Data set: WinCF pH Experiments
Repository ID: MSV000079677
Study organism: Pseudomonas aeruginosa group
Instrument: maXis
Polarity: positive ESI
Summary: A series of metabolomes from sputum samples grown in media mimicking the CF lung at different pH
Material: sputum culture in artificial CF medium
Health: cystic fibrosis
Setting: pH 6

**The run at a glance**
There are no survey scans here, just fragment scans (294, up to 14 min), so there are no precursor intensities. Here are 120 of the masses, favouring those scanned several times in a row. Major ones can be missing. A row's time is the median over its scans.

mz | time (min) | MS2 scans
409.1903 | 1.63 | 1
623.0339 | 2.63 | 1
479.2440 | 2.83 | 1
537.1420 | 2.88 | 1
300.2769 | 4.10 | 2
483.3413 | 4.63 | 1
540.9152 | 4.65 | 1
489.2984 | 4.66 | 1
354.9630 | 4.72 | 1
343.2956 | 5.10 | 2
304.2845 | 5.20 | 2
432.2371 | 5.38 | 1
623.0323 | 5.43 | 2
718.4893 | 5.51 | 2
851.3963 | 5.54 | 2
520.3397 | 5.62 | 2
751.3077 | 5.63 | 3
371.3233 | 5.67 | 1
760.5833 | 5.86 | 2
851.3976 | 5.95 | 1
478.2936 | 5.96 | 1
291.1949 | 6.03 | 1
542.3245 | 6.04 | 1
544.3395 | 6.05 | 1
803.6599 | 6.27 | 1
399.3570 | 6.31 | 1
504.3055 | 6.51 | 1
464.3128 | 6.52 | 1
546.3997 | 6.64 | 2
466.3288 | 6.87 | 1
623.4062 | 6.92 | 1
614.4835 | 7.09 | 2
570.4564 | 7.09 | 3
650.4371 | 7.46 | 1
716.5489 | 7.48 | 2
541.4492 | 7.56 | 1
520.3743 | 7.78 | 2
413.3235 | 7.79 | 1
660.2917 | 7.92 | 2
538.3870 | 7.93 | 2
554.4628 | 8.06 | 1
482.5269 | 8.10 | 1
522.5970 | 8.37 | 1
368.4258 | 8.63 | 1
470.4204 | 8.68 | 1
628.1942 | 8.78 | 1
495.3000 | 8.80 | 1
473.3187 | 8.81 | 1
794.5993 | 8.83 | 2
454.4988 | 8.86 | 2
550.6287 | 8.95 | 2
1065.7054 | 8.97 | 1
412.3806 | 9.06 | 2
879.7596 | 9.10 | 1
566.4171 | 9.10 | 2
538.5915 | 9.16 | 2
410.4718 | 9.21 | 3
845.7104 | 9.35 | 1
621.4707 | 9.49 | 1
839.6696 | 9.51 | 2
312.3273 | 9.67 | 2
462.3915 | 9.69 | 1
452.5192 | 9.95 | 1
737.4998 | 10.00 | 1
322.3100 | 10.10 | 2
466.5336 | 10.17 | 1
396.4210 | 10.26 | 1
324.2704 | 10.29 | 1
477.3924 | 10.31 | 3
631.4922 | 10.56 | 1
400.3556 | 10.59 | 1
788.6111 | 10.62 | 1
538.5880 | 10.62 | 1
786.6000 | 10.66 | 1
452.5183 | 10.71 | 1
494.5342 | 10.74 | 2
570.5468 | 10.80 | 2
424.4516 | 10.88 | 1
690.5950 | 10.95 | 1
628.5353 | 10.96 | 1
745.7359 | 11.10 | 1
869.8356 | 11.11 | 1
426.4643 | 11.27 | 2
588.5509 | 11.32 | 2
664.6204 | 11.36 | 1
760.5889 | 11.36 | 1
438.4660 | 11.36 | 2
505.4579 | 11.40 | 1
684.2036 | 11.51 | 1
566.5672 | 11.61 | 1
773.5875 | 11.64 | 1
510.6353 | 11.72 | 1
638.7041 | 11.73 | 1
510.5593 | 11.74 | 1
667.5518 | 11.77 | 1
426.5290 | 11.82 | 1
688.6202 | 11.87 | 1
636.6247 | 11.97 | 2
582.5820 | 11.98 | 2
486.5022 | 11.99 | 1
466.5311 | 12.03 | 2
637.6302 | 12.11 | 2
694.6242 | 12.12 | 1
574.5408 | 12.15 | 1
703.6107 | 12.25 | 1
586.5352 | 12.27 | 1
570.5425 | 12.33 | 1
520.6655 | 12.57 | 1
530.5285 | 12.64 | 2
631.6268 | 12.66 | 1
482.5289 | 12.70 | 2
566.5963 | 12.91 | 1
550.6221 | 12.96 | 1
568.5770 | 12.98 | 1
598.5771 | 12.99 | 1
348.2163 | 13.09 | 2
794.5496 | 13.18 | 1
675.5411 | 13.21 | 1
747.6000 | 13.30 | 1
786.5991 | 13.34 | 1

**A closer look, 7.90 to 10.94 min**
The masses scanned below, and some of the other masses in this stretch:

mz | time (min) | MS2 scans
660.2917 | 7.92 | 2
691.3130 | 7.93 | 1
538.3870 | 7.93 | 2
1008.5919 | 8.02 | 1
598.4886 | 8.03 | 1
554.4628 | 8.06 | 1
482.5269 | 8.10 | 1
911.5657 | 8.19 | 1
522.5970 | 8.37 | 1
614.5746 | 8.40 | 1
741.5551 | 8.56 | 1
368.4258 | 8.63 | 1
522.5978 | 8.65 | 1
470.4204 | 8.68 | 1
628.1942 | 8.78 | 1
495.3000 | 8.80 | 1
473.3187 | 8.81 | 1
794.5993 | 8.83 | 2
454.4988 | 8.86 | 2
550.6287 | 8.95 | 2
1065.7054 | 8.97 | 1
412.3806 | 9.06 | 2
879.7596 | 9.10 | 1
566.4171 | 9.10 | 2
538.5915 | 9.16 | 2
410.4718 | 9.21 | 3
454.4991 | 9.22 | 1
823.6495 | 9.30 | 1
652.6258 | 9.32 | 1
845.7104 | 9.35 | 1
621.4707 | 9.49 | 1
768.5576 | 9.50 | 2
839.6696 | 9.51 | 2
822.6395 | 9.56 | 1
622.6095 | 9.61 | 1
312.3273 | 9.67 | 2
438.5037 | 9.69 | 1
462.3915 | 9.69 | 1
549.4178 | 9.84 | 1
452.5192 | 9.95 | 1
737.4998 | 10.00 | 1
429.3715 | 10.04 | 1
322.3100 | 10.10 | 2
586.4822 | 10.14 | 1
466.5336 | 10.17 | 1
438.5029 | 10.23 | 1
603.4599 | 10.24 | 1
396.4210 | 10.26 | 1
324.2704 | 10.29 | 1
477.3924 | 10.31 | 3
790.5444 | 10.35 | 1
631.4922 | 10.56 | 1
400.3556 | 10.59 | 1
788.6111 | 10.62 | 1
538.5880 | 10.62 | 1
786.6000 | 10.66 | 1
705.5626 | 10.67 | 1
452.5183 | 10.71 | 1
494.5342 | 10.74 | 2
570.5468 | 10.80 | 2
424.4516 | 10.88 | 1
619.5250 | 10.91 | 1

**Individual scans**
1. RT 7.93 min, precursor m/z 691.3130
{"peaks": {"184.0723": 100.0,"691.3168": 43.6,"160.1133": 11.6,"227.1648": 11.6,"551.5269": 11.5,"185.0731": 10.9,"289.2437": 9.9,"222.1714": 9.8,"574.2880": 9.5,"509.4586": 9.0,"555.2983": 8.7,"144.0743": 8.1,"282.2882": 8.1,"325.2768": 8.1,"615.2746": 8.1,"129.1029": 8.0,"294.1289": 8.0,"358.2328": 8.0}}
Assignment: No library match. No confident formula. By mass alone: 129.1029 C6H13N2O+.

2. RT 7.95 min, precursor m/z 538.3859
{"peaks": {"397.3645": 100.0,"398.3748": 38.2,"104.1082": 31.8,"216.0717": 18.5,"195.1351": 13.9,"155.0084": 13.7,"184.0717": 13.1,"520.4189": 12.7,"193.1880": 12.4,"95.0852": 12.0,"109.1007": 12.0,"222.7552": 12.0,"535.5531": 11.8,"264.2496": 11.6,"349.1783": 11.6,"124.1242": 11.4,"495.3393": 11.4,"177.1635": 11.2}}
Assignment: Tentative composition C27H57NO7P+. Confidence 0.81. Class: Glycerophospholipids.
Peaks: 95.0852 C7H11+ | 109.1007 C8H13+ | 177.1635 C13H21+ | 397.3645 C25H49O3+ loss of C2H8NO4P

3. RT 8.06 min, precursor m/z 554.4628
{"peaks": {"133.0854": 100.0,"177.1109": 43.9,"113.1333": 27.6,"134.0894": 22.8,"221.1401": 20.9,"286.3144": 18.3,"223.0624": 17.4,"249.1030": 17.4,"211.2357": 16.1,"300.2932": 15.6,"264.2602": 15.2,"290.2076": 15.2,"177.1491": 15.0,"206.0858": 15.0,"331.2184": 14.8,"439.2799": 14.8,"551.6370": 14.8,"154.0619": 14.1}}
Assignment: Tentative composition C29H64NO8+.

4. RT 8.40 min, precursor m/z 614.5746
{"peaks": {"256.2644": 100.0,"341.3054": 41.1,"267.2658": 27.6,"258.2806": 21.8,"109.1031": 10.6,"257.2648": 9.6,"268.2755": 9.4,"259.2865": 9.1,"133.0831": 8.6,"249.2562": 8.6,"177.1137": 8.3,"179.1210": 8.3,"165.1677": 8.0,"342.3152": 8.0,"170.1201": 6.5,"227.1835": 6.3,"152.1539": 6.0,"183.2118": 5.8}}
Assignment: Tentative composition C37H76NO5+. Confidence 0.57.
Peaks: 249.2562 C18H33+ | 256.2644 C16H34NO+ | 341.3054 C21H41O3+

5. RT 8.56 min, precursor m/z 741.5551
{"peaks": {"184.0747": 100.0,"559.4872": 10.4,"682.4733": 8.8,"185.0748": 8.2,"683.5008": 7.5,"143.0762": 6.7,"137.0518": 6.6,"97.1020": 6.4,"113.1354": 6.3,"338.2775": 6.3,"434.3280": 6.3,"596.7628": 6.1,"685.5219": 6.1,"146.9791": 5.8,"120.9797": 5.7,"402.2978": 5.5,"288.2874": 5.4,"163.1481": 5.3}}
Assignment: A weak lead: SM 36:4;O3, C41H77N2O7P, [M+H]+. Confidence 0.57.
Peaks: 97.1020 C7H13+ | 163.1481 C12H19+ | 184.0747 C12H10NO+ | 288.2874 C17H38NO2+ | 402.2978 C25H40NO3+ | 434.3280 C26H44NO4+ | 683.5008 C39H72O7P+ loss of C2H6N2

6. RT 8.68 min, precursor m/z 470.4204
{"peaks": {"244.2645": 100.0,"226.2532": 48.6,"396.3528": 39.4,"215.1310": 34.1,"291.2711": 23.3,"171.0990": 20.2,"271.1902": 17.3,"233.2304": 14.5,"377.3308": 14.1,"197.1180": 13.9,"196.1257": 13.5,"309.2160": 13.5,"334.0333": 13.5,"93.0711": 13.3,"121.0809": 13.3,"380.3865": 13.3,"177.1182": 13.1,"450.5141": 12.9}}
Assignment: Tentative composition C28H56NO4+.

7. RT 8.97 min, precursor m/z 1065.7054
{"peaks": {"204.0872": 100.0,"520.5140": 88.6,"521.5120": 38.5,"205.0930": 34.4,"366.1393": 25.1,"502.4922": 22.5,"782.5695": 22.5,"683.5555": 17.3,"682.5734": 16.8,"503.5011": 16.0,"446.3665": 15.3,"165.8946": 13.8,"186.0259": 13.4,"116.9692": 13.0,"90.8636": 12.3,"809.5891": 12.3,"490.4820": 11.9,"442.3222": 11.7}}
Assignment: Likely formula C54H97NO18 ([M+NH4]+, ion C54H101N2O18+). Confidence 0.70. Class: Sphingolipids.
Peaks: 186.0259 C6H6N2O5+• | 204.0872 C8H14NO5+ | 366.1393 C14H24NO10+ | 442.3222 C32H42O+• | 446.3665 C31H46N2+• | 683.5555 C39H75N2O7+ | 809.5891 C45H81N2O10+
Structure candidates for C54H100N2O18 [M+H]+, most likely first: GA2 d18:1/16:0, CCCCCCCCCCCCCC=CC(O)C(COC1OC(CO)C(OC2OC(CO)C(OC3OC(CO)C(O)C(O)C3NC(C)=O)C(O)C2O)C(O)C1O)NC(=O)CCCCCCCCCCCCCCC, p=19% | GA2 d18:0/16:1, CCCCCCC=CCCCCCCCC(=O)NC(COC1OC(CO)C(OC2OC(CO)C(OC3OC(CO)C(O)C(O)C3NC(C)=O)C(O)C2O)C(O)C1O)C(O)CCCCCCCCCCCCCCC, p=12% | CCCCCCCCCCCCCC=CC(O)C(COC1OC(CO)C(OC2OC(CO)C(O)C(OC3OC(CO)C(O)C(O)C3NC(C)=O)C2O)C(O)C1O)NC(=O)CCCCCCCCCCCCCCC, p=7% | GA2 d20:0/14:1, CCCCC=CCCCCCCCC(=O)NC(COC1OC(CO)C(OC2OC(CO)C(OC3OC(CO)C(O)C(O)C3NC(C)=O)C(O)C2O)C(O)C1O)C(O)CCCCCCCCCCCCCCCCC, p=6% | other, p=56%

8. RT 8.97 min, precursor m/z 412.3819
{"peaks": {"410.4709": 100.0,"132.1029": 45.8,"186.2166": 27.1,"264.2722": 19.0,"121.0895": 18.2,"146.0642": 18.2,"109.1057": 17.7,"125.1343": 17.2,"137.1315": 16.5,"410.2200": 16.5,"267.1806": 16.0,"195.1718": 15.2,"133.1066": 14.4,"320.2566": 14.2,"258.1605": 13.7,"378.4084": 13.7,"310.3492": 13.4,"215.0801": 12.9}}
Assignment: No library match. No confident formula.

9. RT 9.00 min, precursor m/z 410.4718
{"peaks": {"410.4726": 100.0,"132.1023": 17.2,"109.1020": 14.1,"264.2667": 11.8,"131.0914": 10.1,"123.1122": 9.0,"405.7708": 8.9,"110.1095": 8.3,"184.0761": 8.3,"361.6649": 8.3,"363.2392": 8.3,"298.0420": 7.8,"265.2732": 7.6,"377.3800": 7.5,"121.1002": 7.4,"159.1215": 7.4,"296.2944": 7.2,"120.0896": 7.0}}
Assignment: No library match. No confident formula. By mass alone: 132.1023 C6H14NO2+, 109.1020 C8H13+.

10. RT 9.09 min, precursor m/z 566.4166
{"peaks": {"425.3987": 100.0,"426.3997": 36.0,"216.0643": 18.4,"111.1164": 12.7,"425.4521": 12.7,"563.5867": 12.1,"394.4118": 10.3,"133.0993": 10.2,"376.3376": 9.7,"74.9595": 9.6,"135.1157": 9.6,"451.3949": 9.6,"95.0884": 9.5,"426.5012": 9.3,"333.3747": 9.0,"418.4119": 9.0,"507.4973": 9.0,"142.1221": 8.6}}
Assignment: Tentative composition C29H61NO7P+. Confidence 0.80. Class: Glycerophospholipids.
Peaks: 111.1164 C8H15+ | 135.1157 C10H15+ | 142.1221 C8H16NO+ | 425.3987 C27H53O3+ loss of C2H8NO4P

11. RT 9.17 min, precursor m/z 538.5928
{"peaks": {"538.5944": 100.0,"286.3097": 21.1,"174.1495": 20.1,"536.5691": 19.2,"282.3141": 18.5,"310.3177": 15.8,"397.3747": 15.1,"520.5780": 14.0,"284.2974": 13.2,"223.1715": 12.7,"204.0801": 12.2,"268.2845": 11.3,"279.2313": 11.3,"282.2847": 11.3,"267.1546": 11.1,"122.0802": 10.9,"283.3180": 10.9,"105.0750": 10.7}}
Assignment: Tentative composition C36H76NO+. Some main peaks are unassigned, so the spectrum may be mixed.

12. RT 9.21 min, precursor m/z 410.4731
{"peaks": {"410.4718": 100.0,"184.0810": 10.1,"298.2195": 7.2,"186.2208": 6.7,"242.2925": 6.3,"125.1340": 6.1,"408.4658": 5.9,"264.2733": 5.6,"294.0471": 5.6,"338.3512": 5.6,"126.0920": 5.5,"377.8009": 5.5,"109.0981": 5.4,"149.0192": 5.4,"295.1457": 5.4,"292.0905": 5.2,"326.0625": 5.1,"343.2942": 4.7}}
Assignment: Tentative composition C28H60N+. This scan alone may not settle the call.

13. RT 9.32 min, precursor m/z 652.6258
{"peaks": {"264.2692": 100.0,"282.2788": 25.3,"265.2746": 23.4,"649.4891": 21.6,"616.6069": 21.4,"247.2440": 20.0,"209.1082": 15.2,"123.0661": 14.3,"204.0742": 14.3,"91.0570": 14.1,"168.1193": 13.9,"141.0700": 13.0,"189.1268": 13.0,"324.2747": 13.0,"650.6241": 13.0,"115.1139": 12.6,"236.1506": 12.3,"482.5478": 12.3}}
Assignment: Tentative composition C41H82NO4+.

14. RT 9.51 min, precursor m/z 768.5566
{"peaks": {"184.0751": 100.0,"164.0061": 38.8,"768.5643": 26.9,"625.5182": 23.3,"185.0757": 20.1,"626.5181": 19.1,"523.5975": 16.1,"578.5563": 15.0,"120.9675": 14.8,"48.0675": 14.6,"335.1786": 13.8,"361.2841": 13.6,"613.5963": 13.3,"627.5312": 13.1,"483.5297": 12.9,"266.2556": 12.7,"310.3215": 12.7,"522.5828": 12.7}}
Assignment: Tentative composition C43H79NO8P+.

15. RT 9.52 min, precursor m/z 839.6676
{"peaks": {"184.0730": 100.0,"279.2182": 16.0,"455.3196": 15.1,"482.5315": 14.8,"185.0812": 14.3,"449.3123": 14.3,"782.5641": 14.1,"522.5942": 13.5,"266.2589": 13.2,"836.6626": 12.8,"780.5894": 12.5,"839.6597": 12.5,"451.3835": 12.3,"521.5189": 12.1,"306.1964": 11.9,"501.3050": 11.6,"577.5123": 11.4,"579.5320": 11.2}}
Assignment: Tentative composition C48H92N2O7P+. This scan alone may not settle the call. Confidence 0.72.
Peaks: 184.0730 C5H15NO4P+ | 185.0812 C9H13O4+ | 449.3123 C22H46N2O5P+ | 482.5315 C32H68NO+ | 501.3050 C25H46N2O6P+ | 522.5942 C36H76N+ | 579.5320 C37H71O4+ | 780.5894 C45H83NO7P+ loss of C3H9N | 839.6597 precursor

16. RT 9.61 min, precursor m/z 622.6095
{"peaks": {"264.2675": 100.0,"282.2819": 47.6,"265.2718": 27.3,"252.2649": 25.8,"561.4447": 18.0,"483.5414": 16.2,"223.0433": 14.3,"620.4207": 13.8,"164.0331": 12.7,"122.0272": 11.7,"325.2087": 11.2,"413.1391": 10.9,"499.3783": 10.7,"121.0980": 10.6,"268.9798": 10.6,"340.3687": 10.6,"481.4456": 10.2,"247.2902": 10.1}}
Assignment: A weak lead: Cer 40:1;O2, C40H79NO3, [M+H]+.

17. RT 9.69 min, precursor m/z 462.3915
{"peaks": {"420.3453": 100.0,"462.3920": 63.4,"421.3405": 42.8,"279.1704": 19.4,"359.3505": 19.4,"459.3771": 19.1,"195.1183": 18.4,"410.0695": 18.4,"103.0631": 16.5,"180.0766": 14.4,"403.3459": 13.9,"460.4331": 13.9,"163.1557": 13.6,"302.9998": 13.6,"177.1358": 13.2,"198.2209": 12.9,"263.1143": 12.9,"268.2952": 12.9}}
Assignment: Tentative composition C27H53NNaO3+. Another ion of the same compound would help confirm this.

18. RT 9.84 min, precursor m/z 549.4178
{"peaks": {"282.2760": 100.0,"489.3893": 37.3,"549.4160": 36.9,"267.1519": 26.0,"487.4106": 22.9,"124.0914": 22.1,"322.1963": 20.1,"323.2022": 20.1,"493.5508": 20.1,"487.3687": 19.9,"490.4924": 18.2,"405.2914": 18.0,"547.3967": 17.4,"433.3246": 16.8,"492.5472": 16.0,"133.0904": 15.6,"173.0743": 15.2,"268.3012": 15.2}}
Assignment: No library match. No confident formula.

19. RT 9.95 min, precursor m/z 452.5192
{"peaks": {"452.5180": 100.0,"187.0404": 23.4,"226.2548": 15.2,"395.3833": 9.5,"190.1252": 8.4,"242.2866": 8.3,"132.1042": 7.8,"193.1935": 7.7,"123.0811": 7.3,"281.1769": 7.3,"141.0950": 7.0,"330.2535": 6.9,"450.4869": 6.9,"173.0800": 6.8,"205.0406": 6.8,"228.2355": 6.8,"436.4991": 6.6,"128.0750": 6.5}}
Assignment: Tentative composition C31H66N+.

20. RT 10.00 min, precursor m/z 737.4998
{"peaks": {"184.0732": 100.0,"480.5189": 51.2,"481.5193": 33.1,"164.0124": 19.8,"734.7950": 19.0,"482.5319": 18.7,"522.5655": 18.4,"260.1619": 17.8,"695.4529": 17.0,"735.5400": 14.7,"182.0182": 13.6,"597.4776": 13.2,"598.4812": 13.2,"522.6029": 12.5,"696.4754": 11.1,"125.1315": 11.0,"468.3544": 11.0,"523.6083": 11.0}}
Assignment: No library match. No confident formula. Losses from the precursor: C3H6 to 695.4529. By mass alone: 125.1315 C9H17+.

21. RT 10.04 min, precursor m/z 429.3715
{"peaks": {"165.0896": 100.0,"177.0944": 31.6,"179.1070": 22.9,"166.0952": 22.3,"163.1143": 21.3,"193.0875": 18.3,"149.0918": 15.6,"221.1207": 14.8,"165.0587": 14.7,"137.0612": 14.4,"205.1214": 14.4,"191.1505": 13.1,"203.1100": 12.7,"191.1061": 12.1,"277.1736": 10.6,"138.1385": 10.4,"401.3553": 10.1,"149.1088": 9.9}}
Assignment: Composition C29H49O2+; not identified further. Some main peaks are unassigned, so the spectrum may be mixed.

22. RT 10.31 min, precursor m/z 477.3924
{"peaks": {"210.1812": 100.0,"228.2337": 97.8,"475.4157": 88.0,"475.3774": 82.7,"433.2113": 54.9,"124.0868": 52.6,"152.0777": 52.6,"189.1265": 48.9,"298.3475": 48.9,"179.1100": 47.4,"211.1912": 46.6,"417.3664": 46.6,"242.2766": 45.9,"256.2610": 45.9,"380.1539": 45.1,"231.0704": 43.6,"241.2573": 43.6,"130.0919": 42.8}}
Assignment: Tentative composition C30H53O4+. Some main peaks are unassigned, so the spectrum may be mixed.

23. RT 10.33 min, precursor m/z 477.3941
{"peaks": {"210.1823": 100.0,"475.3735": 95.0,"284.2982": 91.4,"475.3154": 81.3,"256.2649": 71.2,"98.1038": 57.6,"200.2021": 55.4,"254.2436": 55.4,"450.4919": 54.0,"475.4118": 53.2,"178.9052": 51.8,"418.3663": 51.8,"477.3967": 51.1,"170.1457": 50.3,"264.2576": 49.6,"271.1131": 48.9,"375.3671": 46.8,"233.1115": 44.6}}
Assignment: Tentative composition C30H53O4+. Some main peaks are unassigned, so the spectrum may be mixed.

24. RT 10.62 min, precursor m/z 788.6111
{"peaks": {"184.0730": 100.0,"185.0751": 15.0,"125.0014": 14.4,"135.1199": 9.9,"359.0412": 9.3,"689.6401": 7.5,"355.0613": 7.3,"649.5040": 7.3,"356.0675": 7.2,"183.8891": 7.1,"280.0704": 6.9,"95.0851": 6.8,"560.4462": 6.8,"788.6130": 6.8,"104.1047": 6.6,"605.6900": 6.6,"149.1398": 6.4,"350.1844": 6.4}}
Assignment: Tentative composition C44H87NO8P+. This scan alone may not settle the call. Confidence 0.68.
Peaks: 95.0851 C7H11+ | 184.0730 C5H15NO4P+ | 560.4462 C31H63NO5P+ | 788.6130 precursor

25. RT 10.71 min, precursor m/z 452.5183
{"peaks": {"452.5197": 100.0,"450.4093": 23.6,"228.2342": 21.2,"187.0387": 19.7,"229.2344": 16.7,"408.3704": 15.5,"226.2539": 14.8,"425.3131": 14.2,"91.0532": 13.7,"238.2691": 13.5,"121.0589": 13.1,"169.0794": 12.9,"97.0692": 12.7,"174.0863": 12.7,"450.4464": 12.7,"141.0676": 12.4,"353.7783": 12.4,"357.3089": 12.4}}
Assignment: Tentative composition C31H66N+. This scan alone may not settle the call. Some main peaks are unassigned, so the spectrum may be mixed.

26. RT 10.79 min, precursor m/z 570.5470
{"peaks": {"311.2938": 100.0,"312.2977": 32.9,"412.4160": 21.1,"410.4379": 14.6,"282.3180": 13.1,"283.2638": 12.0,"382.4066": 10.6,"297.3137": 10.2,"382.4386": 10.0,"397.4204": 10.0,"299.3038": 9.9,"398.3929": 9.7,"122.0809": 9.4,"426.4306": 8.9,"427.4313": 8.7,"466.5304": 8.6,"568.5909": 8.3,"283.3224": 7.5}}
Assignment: Tentative composition C35H72NO4+. Confidence 0.54.
Peaks: 122.0809 C4H12NO3+ | 283.2638 C18H35O2+ | 297.3137 C20H41O+ | 311.2938 C20H39O2+ | 382.4386 C26H56N+ loss of C9H16O4 | 410.4379 C27H56NO+ loss of C8H16O3 | 412.4160 C26H54NO2+ loss of C9H18O2 | 426.4306 C27H56NO2+ loss of C8H16O2

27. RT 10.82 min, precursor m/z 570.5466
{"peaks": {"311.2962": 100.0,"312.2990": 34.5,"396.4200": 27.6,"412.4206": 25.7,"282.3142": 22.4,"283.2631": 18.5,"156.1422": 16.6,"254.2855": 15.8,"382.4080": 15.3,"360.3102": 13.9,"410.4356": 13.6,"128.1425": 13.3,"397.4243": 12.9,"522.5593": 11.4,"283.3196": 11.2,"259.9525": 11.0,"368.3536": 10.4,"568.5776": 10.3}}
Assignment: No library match. No confident formula. By mass alone: 128.1425 C8H18N+.

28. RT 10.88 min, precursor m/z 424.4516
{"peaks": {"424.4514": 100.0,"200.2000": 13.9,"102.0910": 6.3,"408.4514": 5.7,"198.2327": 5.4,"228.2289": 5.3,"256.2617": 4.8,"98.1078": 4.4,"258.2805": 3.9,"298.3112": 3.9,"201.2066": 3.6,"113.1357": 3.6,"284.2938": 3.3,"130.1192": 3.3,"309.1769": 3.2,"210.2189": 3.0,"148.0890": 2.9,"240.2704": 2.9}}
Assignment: Tentative composition C28H58NO+.

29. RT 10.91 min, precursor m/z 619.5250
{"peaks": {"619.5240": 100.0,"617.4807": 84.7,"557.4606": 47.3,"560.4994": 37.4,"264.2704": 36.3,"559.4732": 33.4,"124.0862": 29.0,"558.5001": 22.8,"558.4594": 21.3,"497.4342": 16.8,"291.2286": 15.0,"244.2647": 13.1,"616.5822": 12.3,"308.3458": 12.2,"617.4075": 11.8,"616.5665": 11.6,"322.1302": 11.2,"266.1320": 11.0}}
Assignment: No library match. No confident formula. By mass alone: 124.0862 C6H10N3+.

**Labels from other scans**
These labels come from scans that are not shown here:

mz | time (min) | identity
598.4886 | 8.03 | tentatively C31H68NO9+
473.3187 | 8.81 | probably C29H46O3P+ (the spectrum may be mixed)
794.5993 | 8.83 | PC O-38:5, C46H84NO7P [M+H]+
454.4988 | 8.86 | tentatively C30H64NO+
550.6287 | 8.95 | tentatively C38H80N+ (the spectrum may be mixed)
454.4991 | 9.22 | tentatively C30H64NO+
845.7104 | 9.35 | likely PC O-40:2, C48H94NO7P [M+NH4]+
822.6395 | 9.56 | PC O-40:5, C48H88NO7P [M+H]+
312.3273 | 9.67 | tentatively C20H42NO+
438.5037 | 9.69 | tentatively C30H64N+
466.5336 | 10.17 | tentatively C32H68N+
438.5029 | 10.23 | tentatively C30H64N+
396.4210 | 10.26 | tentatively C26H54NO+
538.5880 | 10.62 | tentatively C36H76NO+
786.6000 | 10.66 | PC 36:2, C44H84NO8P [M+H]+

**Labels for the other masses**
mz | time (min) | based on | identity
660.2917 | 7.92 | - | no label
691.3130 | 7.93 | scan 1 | no label
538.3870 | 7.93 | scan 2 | tentatively C27H57NO7P+
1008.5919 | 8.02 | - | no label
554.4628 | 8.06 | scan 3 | tentatively C29H64NO8+
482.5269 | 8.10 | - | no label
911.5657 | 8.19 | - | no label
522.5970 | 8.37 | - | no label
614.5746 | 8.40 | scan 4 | tentatively C37H76NO5+
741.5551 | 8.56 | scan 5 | tentatively SM 36:4;O3, C41H77N2O7P [M+H]+
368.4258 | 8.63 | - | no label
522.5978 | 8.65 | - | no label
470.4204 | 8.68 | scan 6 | tentatively C28H56NO4+
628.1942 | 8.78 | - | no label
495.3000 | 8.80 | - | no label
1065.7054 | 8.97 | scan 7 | probably C54H97NO18 [M+NH4]+
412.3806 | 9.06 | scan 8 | no label
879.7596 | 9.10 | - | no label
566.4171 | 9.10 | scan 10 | tentatively C29H61NO7P+
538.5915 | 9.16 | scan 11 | tentatively C36H76NO+ (the spectrum may be mixed)
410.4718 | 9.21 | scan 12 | tentatively C28H60N+
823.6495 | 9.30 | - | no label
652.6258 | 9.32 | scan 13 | tentatively C41H82NO4+
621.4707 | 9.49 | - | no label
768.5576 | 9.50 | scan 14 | tentatively C43H79NO8P+
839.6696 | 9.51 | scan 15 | tentatively C48H92N2O7P+
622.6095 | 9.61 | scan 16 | tentatively Cer 40:1;O2, C40H79NO3 [M+H]+
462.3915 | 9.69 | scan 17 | tentatively C27H53NNaO3+
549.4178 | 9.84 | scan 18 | no label
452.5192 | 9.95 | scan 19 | tentatively C31H66N+
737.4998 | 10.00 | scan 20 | no label
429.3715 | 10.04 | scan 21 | probably C29H49O2+ (the spectrum may be mixed)
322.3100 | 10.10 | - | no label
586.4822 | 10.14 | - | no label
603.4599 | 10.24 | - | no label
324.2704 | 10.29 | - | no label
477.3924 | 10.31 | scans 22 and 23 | tentatively C30H53O4+ (the spectrum may be mixed)
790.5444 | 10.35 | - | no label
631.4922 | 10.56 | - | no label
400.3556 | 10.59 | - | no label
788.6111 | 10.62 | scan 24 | tentatively C44H87NO8P+
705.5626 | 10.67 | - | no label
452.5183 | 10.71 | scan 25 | tentatively C31H66N+ (the spectrum may be mixed)
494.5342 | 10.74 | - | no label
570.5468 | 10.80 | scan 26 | tentatively C35H72NO4+
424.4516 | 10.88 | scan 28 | tentatively C28H58NO+
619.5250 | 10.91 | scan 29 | no label